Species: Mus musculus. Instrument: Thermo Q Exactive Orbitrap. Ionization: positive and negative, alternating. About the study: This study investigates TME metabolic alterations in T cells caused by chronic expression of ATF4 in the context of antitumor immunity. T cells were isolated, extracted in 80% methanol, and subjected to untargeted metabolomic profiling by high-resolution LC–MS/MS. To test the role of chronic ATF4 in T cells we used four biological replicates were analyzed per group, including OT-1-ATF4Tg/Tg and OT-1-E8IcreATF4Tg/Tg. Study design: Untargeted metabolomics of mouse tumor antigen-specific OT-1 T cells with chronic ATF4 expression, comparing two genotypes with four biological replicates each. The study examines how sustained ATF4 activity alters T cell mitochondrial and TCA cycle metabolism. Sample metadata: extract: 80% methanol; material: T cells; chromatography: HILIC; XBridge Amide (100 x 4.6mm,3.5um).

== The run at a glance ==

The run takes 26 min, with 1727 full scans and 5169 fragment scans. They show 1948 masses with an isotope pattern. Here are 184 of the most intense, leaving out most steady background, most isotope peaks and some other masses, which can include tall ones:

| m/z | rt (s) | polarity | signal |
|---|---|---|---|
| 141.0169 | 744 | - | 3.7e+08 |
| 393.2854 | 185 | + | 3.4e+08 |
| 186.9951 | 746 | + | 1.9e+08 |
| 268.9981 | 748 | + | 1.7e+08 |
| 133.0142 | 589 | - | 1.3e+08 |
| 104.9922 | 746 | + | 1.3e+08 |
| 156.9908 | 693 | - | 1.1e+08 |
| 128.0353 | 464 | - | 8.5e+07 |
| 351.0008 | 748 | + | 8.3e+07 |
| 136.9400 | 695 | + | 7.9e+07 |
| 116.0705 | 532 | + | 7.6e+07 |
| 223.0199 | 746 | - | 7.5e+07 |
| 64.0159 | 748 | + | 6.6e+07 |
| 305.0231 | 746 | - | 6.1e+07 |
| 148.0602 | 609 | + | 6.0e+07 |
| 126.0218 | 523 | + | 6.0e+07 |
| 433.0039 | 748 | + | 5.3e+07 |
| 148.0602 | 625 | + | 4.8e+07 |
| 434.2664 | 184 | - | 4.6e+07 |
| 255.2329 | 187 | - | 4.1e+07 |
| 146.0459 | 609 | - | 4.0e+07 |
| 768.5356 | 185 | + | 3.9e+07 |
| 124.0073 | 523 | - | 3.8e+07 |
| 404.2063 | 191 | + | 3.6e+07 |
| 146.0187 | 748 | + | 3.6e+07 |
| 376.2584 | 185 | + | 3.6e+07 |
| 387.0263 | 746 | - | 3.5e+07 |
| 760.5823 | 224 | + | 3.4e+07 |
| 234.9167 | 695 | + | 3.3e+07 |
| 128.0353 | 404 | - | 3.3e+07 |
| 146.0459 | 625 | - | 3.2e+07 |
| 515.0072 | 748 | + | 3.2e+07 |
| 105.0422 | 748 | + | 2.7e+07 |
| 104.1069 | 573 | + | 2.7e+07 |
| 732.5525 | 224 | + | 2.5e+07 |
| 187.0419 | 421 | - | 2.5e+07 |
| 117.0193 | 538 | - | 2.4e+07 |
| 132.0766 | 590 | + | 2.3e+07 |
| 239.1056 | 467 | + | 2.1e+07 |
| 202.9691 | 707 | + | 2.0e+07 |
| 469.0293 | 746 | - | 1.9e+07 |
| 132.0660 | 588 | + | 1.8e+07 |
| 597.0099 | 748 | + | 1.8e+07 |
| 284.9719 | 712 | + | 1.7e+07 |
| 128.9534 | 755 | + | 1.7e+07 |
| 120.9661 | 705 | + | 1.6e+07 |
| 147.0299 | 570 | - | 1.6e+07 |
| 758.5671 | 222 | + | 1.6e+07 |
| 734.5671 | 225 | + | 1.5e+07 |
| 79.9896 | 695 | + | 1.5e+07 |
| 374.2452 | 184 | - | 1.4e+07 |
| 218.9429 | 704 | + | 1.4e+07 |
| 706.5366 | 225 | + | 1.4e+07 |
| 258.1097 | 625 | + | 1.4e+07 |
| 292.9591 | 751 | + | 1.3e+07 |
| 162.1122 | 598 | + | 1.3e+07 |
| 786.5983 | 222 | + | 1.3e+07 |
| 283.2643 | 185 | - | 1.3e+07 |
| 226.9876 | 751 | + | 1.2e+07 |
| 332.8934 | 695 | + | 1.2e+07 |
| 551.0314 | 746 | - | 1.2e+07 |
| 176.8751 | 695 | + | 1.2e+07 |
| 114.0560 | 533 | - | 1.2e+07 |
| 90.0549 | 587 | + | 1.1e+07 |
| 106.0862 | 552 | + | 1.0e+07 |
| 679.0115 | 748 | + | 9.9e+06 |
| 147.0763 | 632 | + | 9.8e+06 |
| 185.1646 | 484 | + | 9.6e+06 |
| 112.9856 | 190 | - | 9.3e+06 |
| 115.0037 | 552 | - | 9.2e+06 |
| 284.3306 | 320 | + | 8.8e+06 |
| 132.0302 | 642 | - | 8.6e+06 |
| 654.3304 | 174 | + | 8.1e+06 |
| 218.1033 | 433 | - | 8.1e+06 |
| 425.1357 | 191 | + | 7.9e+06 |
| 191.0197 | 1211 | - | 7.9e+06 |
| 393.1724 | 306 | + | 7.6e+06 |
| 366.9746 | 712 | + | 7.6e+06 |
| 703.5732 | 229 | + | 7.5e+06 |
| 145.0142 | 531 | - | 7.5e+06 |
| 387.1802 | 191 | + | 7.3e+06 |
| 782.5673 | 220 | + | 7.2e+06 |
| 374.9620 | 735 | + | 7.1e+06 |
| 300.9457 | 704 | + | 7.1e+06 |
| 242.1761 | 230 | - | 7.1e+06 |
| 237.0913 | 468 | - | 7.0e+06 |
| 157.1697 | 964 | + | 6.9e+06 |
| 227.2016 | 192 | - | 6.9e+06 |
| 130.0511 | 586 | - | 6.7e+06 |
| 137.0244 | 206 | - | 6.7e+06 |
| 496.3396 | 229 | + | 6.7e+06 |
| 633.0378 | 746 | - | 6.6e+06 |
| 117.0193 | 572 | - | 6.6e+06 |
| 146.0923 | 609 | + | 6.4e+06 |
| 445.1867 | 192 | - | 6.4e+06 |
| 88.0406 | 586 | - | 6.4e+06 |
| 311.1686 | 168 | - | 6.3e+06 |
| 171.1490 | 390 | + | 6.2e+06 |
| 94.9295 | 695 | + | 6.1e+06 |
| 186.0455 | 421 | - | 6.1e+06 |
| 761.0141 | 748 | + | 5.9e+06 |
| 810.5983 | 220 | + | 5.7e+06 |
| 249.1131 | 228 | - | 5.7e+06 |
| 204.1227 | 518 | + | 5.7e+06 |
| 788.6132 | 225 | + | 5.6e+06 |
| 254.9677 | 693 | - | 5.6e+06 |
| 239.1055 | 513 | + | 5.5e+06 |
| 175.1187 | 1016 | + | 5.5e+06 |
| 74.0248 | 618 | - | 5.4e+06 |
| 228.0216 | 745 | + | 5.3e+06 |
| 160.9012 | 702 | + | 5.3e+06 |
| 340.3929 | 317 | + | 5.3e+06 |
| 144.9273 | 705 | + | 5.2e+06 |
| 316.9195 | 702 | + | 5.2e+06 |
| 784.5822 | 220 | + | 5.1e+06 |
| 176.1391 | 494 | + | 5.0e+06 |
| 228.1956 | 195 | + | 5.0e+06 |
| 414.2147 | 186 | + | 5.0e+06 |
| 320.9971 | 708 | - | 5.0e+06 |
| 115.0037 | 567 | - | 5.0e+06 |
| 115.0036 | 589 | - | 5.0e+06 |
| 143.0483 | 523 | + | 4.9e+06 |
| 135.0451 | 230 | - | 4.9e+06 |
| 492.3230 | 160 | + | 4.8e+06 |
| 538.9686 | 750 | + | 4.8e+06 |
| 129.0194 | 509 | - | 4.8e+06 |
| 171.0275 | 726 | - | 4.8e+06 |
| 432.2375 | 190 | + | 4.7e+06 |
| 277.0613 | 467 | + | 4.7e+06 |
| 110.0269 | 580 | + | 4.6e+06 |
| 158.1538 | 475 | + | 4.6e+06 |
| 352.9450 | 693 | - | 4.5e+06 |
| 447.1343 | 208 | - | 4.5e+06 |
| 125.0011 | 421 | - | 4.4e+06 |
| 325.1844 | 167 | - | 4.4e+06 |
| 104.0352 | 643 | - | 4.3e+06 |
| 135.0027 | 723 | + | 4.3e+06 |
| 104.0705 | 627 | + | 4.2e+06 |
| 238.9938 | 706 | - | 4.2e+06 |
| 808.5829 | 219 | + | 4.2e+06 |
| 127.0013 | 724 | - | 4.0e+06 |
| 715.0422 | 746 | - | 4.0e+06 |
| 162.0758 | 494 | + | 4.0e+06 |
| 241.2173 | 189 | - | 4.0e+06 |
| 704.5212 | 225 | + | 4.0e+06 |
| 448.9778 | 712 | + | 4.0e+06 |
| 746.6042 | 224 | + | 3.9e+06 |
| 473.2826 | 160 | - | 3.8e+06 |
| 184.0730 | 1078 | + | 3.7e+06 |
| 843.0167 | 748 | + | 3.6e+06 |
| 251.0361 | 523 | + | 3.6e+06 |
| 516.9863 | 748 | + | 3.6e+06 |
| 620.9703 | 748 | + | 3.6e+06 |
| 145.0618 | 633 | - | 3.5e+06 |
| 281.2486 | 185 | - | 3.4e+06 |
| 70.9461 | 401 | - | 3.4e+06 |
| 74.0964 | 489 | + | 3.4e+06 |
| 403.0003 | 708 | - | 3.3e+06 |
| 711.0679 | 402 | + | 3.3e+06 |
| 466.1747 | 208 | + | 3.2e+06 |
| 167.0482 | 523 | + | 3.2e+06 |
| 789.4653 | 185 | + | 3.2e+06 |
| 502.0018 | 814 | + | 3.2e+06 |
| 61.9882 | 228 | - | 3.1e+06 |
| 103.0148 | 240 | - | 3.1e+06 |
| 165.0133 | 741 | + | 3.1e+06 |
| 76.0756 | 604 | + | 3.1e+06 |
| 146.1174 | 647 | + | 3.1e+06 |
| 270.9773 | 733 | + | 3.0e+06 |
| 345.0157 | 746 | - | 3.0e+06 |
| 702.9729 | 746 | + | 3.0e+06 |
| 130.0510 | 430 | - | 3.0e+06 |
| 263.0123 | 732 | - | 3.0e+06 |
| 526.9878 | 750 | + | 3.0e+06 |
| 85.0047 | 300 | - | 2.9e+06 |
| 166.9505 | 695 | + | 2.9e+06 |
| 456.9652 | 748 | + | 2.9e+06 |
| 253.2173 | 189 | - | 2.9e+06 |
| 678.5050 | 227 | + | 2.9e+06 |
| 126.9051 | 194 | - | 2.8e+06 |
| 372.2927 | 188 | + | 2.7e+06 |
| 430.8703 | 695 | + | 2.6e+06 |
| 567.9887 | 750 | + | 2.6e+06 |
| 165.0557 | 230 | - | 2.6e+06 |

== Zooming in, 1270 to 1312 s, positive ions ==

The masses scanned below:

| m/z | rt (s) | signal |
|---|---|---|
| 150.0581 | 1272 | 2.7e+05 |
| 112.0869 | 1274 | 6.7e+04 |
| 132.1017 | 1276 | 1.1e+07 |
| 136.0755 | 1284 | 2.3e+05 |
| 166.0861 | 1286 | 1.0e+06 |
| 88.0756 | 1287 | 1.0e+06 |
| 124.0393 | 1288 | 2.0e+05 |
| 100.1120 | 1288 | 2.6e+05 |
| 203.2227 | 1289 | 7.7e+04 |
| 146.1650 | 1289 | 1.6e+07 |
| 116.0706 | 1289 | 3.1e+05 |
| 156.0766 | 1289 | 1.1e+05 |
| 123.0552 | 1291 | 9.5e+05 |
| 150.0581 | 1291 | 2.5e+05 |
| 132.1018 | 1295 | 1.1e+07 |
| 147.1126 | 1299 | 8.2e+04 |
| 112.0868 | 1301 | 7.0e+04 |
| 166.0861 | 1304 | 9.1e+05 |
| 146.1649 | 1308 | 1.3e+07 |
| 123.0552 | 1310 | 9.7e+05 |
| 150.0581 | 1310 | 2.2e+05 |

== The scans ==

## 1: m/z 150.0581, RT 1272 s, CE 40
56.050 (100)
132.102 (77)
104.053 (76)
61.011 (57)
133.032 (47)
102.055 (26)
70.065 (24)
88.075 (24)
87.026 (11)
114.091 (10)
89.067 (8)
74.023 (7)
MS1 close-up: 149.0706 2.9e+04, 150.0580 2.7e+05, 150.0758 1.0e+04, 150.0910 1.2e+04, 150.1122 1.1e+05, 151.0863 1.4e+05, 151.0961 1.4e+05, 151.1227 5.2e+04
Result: [M+H]+ of C5H11NO2S, probably Methionine, CSCCC(N)C(=O)O.
Peaks: 133.032 = C5H9O2S+ loss of NH3; 104.053 = C4H10NS+ loss of CH2O2; 102.055 = C4H8NO2+ loss of CH4S; 88.075 = C4H10NO+ loss of CH2OS; 87.026 = C4H7S+ loss of CH5NO2; 74.023 = C2H4NO2+ loss of C3H8S; 70.065 = C4H8N+ loss of CH4O2S; 61.011 = C2H5S+ loss of C3H7NO2; 56.050 = C3H6N+ loss of C2H6O2S
Candidates for C5H11NO2S [M+H]+, with the chance of each: Methionine, CSCCC(N)C(=O)O, p=82%; something else, p=18%

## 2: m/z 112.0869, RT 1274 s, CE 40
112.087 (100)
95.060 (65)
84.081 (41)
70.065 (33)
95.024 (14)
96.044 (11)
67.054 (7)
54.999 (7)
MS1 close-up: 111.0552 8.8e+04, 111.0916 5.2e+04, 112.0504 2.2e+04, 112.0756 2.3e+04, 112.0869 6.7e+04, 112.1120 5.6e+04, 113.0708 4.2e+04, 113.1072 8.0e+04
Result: Ion C5H10N3+, likely [M+H]+ of C5H9N3; structure open. The spectrum may be mixed.
Peaks: 112.087 = C5H10N3+ precursor; 95.060 = C5H7N2+ loss of NH3; 70.065 = C4H8N+ loss of CH2N2
Candidates for C5H9N3 [M+H]+, with the chance of each: Histamine, NCCc1c[nH]cn1, p=28%; 2,5-dihydropyrrole-1-carboximidamide, N=C(N)N1CC=CC1, p=13%; something else, p=59%

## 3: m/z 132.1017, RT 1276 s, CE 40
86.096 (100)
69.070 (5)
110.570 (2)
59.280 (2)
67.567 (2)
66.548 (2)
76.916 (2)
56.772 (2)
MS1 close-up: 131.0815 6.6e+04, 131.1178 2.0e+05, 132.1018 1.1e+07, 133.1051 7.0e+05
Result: Ion C6H14NO2+, likely [M+H]+ of C6H13NO2; structure open.
Peaks: 86.096 = C5H12N+ loss of CH2O2; 69.070 = C5H9+ loss of CH5NO2
Candidates for C6H13NO2 [M+H]+, with the chance of each: Leucine, CC(C)CC(N)C(=O)O, p=36%; Isoleucine, CCC(C)C(N)C(=O)O, p=10%; Norleucine, CCCCC(N)C(=O)O, p=4%; something else, p=50%

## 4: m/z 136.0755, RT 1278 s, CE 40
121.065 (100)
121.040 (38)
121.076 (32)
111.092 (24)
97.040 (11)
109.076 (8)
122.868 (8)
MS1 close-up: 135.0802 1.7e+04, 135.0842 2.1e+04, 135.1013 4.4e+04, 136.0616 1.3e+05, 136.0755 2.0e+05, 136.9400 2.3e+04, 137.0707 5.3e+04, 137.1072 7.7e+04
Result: Ion formula probably C8H10NO+. Much of the strong signal is not assigned to this ion.

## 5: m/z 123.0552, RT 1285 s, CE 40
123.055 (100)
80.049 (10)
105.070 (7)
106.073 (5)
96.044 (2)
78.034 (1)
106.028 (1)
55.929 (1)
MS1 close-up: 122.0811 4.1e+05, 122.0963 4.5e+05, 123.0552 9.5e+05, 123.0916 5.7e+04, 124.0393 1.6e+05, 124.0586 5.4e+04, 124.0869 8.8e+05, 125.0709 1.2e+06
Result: Best structure, with high confidence: Nicotinamide, NC(=O)c1cccnc1 (C6H6N2O, [M+H]+). Class: Pyridines and derivatives.
Peaks: 123.055 = C6H7N2O+ precursor; 106.028 = C6H4NO+ loss of NH3; 96.044 = C5H6NO+ loss of HCN; 80.049 = C5H6N+ loss of HNCO; 78.034 = C5H4N+ loss of CH3NO
Candidates for C6H6N2O [M+H]+, with the chance of each: Nicotinamide, NC(=O)c1cccnc1, p=92%; something else, p=8%

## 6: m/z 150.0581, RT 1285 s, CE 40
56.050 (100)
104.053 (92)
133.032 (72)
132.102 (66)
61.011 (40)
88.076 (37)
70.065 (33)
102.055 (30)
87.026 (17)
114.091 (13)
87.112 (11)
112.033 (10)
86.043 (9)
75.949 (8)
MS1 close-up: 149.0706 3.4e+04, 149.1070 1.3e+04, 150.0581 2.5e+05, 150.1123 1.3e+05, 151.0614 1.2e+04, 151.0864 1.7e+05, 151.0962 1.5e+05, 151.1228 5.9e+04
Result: C5H11NO2S, [M+H]+: Methionine or an isomer (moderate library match). CSCCC(N)C(=O)O.
Peaks: 133.032 = C5H9O2S+ loss of NH3; 104.053 = C4H10NS+ loss of CH2O2; 102.055 = C4H8NO2+ loss of CH4S; 87.026 = C4H7S+ loss of CH5NO2; 70.065 = C4H8N+ loss of CH4O2S; 61.011 = C2H5S+ loss of C3H7NO2; 56.050 = C3H6N+ loss of C2H6O2S

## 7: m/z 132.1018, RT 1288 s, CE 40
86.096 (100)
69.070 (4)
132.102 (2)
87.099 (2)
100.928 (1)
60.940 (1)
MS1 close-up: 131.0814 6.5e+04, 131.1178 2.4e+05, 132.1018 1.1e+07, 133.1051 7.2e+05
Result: Ion C6H14NO2+, likely [M+H]+ of C6H13NO2; structure open.
Peaks: 132.102 = C6H14NO2+ precursor; 86.096 = C5H12N+ loss of CH2O2; 69.070 = C5H9+ loss of CH5NO2
Candidates for C6H13NO2 [M+H]+, with the chance of each: Leucine, CC(C)CC(N)C(=O)O, p=28%; Isoleucine, CCC(C)C(N)C(=O)O, p=8%; something else, p=64%

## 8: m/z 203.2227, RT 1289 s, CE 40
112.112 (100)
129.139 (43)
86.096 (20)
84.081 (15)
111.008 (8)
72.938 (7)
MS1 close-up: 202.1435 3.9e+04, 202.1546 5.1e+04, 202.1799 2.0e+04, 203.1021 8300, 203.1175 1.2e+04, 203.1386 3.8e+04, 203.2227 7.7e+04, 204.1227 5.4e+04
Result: [M+H]+ of C10H26N4, probably Spermine, NCCCNCCCCNCCCN. Much of the strong signal is not assigned to this ion.

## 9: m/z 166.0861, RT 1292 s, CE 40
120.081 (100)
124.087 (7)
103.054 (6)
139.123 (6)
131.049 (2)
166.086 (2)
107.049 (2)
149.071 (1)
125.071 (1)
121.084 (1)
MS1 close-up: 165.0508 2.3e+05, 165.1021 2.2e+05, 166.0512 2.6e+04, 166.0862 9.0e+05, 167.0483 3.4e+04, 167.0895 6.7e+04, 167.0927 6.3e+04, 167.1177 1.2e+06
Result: Best structure, with high confidence: Phenylalanine, NC(Cc1ccccc1)C(=O)O (C9H11NO2, [M+H]+). Class: Carboxylic acids and derivatives.
Peaks: 166.086 = C9H12NO2+ precursor; 120.081 = C8H10N+ phenylalanine immonium; 103.054 = C8H7+ loss of CH5NO2
Candidates for C9H11NO2 [M+H]+, with the chance of each: Phenylalanine, NC(Cc1ccccc1)C(=O)O, p=94%; something else, p=6%

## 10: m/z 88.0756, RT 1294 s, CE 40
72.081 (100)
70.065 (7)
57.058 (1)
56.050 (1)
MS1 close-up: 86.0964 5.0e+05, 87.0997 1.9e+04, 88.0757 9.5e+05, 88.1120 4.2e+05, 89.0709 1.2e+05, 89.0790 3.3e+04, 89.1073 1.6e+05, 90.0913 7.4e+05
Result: Composition C4H10NO+; not identified further. Possibly formed in the source.

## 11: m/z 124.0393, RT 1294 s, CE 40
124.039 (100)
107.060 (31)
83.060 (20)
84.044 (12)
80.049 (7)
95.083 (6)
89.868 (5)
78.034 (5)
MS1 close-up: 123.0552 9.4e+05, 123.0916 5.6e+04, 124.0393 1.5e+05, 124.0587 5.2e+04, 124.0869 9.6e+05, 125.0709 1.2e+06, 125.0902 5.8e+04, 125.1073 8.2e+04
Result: Ion formula probably C6H6NO2+. The spectrum may be mixed.

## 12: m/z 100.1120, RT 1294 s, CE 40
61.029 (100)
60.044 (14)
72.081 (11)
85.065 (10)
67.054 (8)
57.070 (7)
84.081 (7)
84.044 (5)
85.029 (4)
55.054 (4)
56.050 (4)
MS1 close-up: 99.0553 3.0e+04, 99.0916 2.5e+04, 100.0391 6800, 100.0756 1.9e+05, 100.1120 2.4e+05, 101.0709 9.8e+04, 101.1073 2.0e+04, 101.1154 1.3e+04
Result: Ion formula probably C6H14N+. Much of the strong signal is not assigned to this ion.

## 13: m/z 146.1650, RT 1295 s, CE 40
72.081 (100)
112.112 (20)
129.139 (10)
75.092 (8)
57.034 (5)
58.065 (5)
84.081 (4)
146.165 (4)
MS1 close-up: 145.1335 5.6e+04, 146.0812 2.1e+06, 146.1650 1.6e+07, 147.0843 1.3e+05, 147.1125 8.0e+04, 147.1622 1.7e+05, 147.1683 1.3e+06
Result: Putatively spermidine (C7H19N3, [M+H]+): NCCCCNCCCN Isomers are not excluded.
Peaks: 146.165 = C7H20N3+ precursor; 129.139 = C7H17N2+ loss of NH3; 75.092 = C3H11N2+ loss of C4H9N; 72.081 = C4H10N+ loss of C3H10N2; 58.065 = C3H8N+ loss of C4H12N2

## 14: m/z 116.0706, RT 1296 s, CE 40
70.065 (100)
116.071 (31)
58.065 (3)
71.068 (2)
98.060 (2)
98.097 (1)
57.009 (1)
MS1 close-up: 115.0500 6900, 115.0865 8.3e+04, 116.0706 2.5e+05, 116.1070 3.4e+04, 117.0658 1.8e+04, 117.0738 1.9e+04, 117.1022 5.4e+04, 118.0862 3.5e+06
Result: Best structure, with high confidence: Proline, O=C(O)C1CCCN1 (C5H9NO2, [M+H]+).
Peaks: 116.071 = C5H10NO2+ precursor; 70.065 = C4H8N+ pyrrolinium (proline/pyrrolidine immonium)
Candidates for C5H9NO2 [M+H]+, with the chance of each: Proline, O=C(O)C1CCCN1, p=91%; something else, p=9%

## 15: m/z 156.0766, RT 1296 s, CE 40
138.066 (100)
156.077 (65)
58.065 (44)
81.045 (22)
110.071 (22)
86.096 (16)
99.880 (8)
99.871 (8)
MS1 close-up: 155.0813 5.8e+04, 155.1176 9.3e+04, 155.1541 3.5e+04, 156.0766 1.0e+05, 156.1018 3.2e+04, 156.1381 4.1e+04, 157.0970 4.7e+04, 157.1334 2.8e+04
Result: Ion C6H10N3O2+, likely [M+H]+ of C6H9N3O2; structure open.
Peaks: 156.077 = C6H10N3O2+ precursor; 138.066 = C6H8N3O+ loss of H2O; 110.071 = C5H8N3+ loss of CH2O2; 81.045 = C4H5N2+ loss of C2H5NO2; 58.065 = C3H8N+ loss of C3H2N2O2

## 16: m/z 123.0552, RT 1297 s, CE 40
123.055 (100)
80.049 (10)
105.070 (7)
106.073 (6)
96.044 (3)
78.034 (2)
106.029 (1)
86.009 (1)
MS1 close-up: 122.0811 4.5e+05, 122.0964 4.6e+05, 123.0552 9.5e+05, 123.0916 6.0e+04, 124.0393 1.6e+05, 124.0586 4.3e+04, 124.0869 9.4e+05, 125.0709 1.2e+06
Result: Best structure, with high confidence: Nicotinamide, NC(=O)c1cccnc1 (C6H6N2O, [M+H]+). Class: Pyridines and derivatives.
Peaks: 123.055 = C6H7N2O+ precursor; 106.029 = C6H4NO+ loss of NH3; 96.044 = C5H6NO+ loss of HCN; 80.049 = C5H6N+ loss of HNCO; 78.034 = C5H4N+ loss of CH3NO
Candidates for C6H6N2O [M+H]+, with the chance of each: Nicotinamide, NC(=O)c1cccnc1, p=92%; something else, p=8%

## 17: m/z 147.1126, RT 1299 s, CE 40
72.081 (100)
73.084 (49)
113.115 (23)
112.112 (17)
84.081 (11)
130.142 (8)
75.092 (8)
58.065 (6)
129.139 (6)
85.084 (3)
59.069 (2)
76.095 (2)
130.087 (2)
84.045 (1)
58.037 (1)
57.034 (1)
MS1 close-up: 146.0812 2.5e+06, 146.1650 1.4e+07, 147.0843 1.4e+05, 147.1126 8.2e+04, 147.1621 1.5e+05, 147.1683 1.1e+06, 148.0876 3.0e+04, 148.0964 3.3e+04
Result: Composition C6H15N2O2+; not identified further.
Peaks: 84.081 = C5H10N+ loss of CH5NO2; 75.092 = C3H11N2+ loss of C3H4O2; 72.081 = C4H10N+ loss of C2H5NO2; 58.065 = C3H8N+ loss of C3H7NO2

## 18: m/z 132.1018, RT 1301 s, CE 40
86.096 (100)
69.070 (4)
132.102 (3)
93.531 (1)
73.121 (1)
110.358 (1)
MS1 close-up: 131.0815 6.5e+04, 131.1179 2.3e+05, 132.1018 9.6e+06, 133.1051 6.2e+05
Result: Tentatively Isoleucine, CCC(C)C(N)C(=O)O or a related isomer (C6H13NO2, [M+H]+).
Peaks: 132.102 = C6H14NO2+ precursor; 86.096 = C5H12N+ loss of CH2O2; 69.070 = C5H9+ loss of CH5NO2
Candidates for C6H13NO2 [M+H]+, with the chance of each: Isoleucine, CCC(C)C(N)C(=O)O, p=26%; Leucine, CC(C)CC(N)C(=O)O, p=9%; Norleucine, CCCCC(N)C(=O)O, p=3%; something else, p=62%

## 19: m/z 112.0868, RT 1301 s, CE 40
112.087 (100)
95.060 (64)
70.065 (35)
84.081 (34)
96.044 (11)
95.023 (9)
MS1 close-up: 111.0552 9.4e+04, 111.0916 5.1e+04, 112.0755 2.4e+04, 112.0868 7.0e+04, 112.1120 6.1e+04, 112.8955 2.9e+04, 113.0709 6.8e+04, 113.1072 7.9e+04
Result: Ion C5H10N3+, likely [M+H]+ of C5H9N3; structure open. The spectrum may be mixed.
Peaks: 112.087 = C5H10N3+ precursor; 95.060 = C5H7N2+ loss of NH3; 70.065 = C4H8N+ loss of CH2N2
Candidates for C5H9N3 [M+H]+, with the chance of each: Histamine, NCCc1c[nH]cn1, p=28%; 2,5-dihydropyrrole-1-carboximidamide, N=C(N)N1CC=CC1, p=13%; something else, p=59%

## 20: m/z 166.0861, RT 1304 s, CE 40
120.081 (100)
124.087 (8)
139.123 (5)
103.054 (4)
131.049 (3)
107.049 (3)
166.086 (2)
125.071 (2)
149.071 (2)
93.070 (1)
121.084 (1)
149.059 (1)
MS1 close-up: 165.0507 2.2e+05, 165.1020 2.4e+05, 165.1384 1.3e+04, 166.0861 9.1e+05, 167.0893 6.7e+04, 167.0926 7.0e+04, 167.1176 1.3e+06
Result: Composition C9H12NO2+; not identified further.
Peaks: 166.086 = C9H12NO2+ precursor; 120.081 = C8H10N+ loss of CH2O2; 103.054 = C8H7+ loss of CH5NO2

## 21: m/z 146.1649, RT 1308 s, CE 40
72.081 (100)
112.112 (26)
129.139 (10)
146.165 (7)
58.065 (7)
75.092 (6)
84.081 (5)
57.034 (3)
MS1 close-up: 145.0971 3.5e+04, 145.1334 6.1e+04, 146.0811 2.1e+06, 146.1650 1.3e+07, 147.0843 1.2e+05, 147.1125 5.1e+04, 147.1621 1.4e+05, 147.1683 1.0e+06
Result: C7H19N3, seen as [M+H]+. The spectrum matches spermidine, NCCCCNCCCN (MSI level 2).
Peaks: 146.165 = C7H20N3+ precursor; 129.139 = C7H17N2+ loss of NH3; 75.092 = C3H11N2+ loss of C4H9N; 72.081 = C4H10N+ loss of C3H10N2; 58.065 = C3H8N+ loss of C4H12N2

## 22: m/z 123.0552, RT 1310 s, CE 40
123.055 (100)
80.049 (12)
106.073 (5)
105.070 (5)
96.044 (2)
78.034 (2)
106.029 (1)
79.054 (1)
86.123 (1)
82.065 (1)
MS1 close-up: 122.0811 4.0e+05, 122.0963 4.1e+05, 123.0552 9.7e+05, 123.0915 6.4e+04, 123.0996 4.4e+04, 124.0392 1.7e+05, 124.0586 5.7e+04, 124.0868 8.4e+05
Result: Best structure, with high confidence: Nicotinamide, NC(=O)c1cccnc1 (C6H6N2O, [M+H]+). Class: Pyridines and derivatives.
Peaks: 123.055 = C6H7N2O+ precursor; 106.029 = C6H4NO+ loss of NH3; 96.044 = C5H6NO+ loss of HCN; 80.049 = C5H6N+ loss of HNCO; 78.034 = C5H4N+ loss of CH3NO
Candidates for C6H6N2O [M+H]+, with the chance of each: Nicotinamide, NC(=O)c1cccnc1, p=92%; something else, p=8%

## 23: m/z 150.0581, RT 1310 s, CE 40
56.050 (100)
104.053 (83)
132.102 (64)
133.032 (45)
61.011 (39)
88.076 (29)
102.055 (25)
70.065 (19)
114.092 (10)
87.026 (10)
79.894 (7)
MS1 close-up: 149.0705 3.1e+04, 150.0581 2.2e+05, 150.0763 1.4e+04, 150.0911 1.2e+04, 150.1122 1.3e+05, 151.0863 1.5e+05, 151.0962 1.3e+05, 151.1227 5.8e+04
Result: [M+H]+ of C5H11NO2S, probably Methionine, CSCCC(N)C(=O)O.
Peaks: 133.032 = C5H9O2S+ loss of NH3; 104.053 = C4H10NS+ loss of CH2O2; 102.055 = C4H8NO2+ loss of CH4S; 88.076 = C4H10NO+ loss of CH2OS; 87.026 = C4H7S+ loss of CH5NO2; 70.065 = C4H8N+ loss of CH4O2S; 61.011 = C2H5S+ loss of C3H7NO2; 56.050 = C3H6N+ loss of C2H6O2S
Candidates for C5H11NO2S [M+H]+, with the chance of each: Methionine, CSCCC(N)C(=O)O, p=82%; something else, p=18%

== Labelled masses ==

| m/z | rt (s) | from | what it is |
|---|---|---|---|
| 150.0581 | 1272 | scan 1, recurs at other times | likely Methionine, C5H11NO2S [M+H]+ (perhaps background, or a peak's tail) |
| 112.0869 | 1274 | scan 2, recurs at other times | probably C5H9N3 [M+H]+ (the spectrum may be mixed) (perhaps background, or a peak's tail) |
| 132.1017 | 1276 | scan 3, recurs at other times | probably C6H13NO2 [M+H]+ (perhaps background, or a peak's tail) |
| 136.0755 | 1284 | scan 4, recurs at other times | tentatively C8H10NO+ (the spectrum may be mixed) (perhaps background, or a peak's tail) |
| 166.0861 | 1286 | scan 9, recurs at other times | Phenylalanine, C9H11NO2 [M+H]+ (perhaps background, or a peak's tail) |
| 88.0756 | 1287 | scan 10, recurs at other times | probably C4H10NO+ (perhaps background, or a peak's tail) |
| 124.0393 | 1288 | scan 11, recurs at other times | tentatively C6H6NO2+ (the spectrum may be mixed) (perhaps background, or a peak's tail) |
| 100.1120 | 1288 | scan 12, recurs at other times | tentatively C6H14N+ (the spectrum may be mixed) (perhaps background, or a peak's tail) |
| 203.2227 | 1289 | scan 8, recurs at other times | likely Spermine, C10H26N4 [M+H]+ (the spectrum may be mixed) (perhaps background, or a peak's tail) |
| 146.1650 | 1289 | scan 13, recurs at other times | putatively spermidine, C7H19N3 [M+H]+ (perhaps background, or a peak's tail) |
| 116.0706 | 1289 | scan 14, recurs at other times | Proline, C5H9NO2 [M+H]+ (perhaps background, or a peak's tail) |
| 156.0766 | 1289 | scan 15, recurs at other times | probably C6H9N3O2 [M+H]+ (perhaps background, or a peak's tail) |
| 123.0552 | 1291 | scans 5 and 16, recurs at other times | Nicotinamide, C6H6N2O [M+H]+ (perhaps background, or a peak's tail) |
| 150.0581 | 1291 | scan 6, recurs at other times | tentatively Methionine or an isomer, C5H11NO2S [M+H]+ (perhaps background, or a peak's tail) |
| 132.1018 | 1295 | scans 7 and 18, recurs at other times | tentatively Isoleucine or an isomer, C6H13NO2 [M+H]+ (perhaps background, or a peak's tail) |
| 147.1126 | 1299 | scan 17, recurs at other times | C6H15N2O2+ (perhaps background, or a peak's tail) |
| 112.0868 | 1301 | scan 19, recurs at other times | probably C5H9N3 [M+H]+ (the spectrum may be mixed) (perhaps background, or a peak's tail) |
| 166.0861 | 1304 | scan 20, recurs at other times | C9H12NO2+ (perhaps background, or a peak's tail) |
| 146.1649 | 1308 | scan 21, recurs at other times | putatively spermidine, C7H19N3 [M+H]+ (perhaps background, or a peak's tail) |
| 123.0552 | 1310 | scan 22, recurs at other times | Nicotinamide, C6H6N2O [M+H]+ (perhaps background, or a peak's tail) |
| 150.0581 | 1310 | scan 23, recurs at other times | likely Methionine, C5H11NO2S [M+H]+ (perhaps background, or a peak's tail) |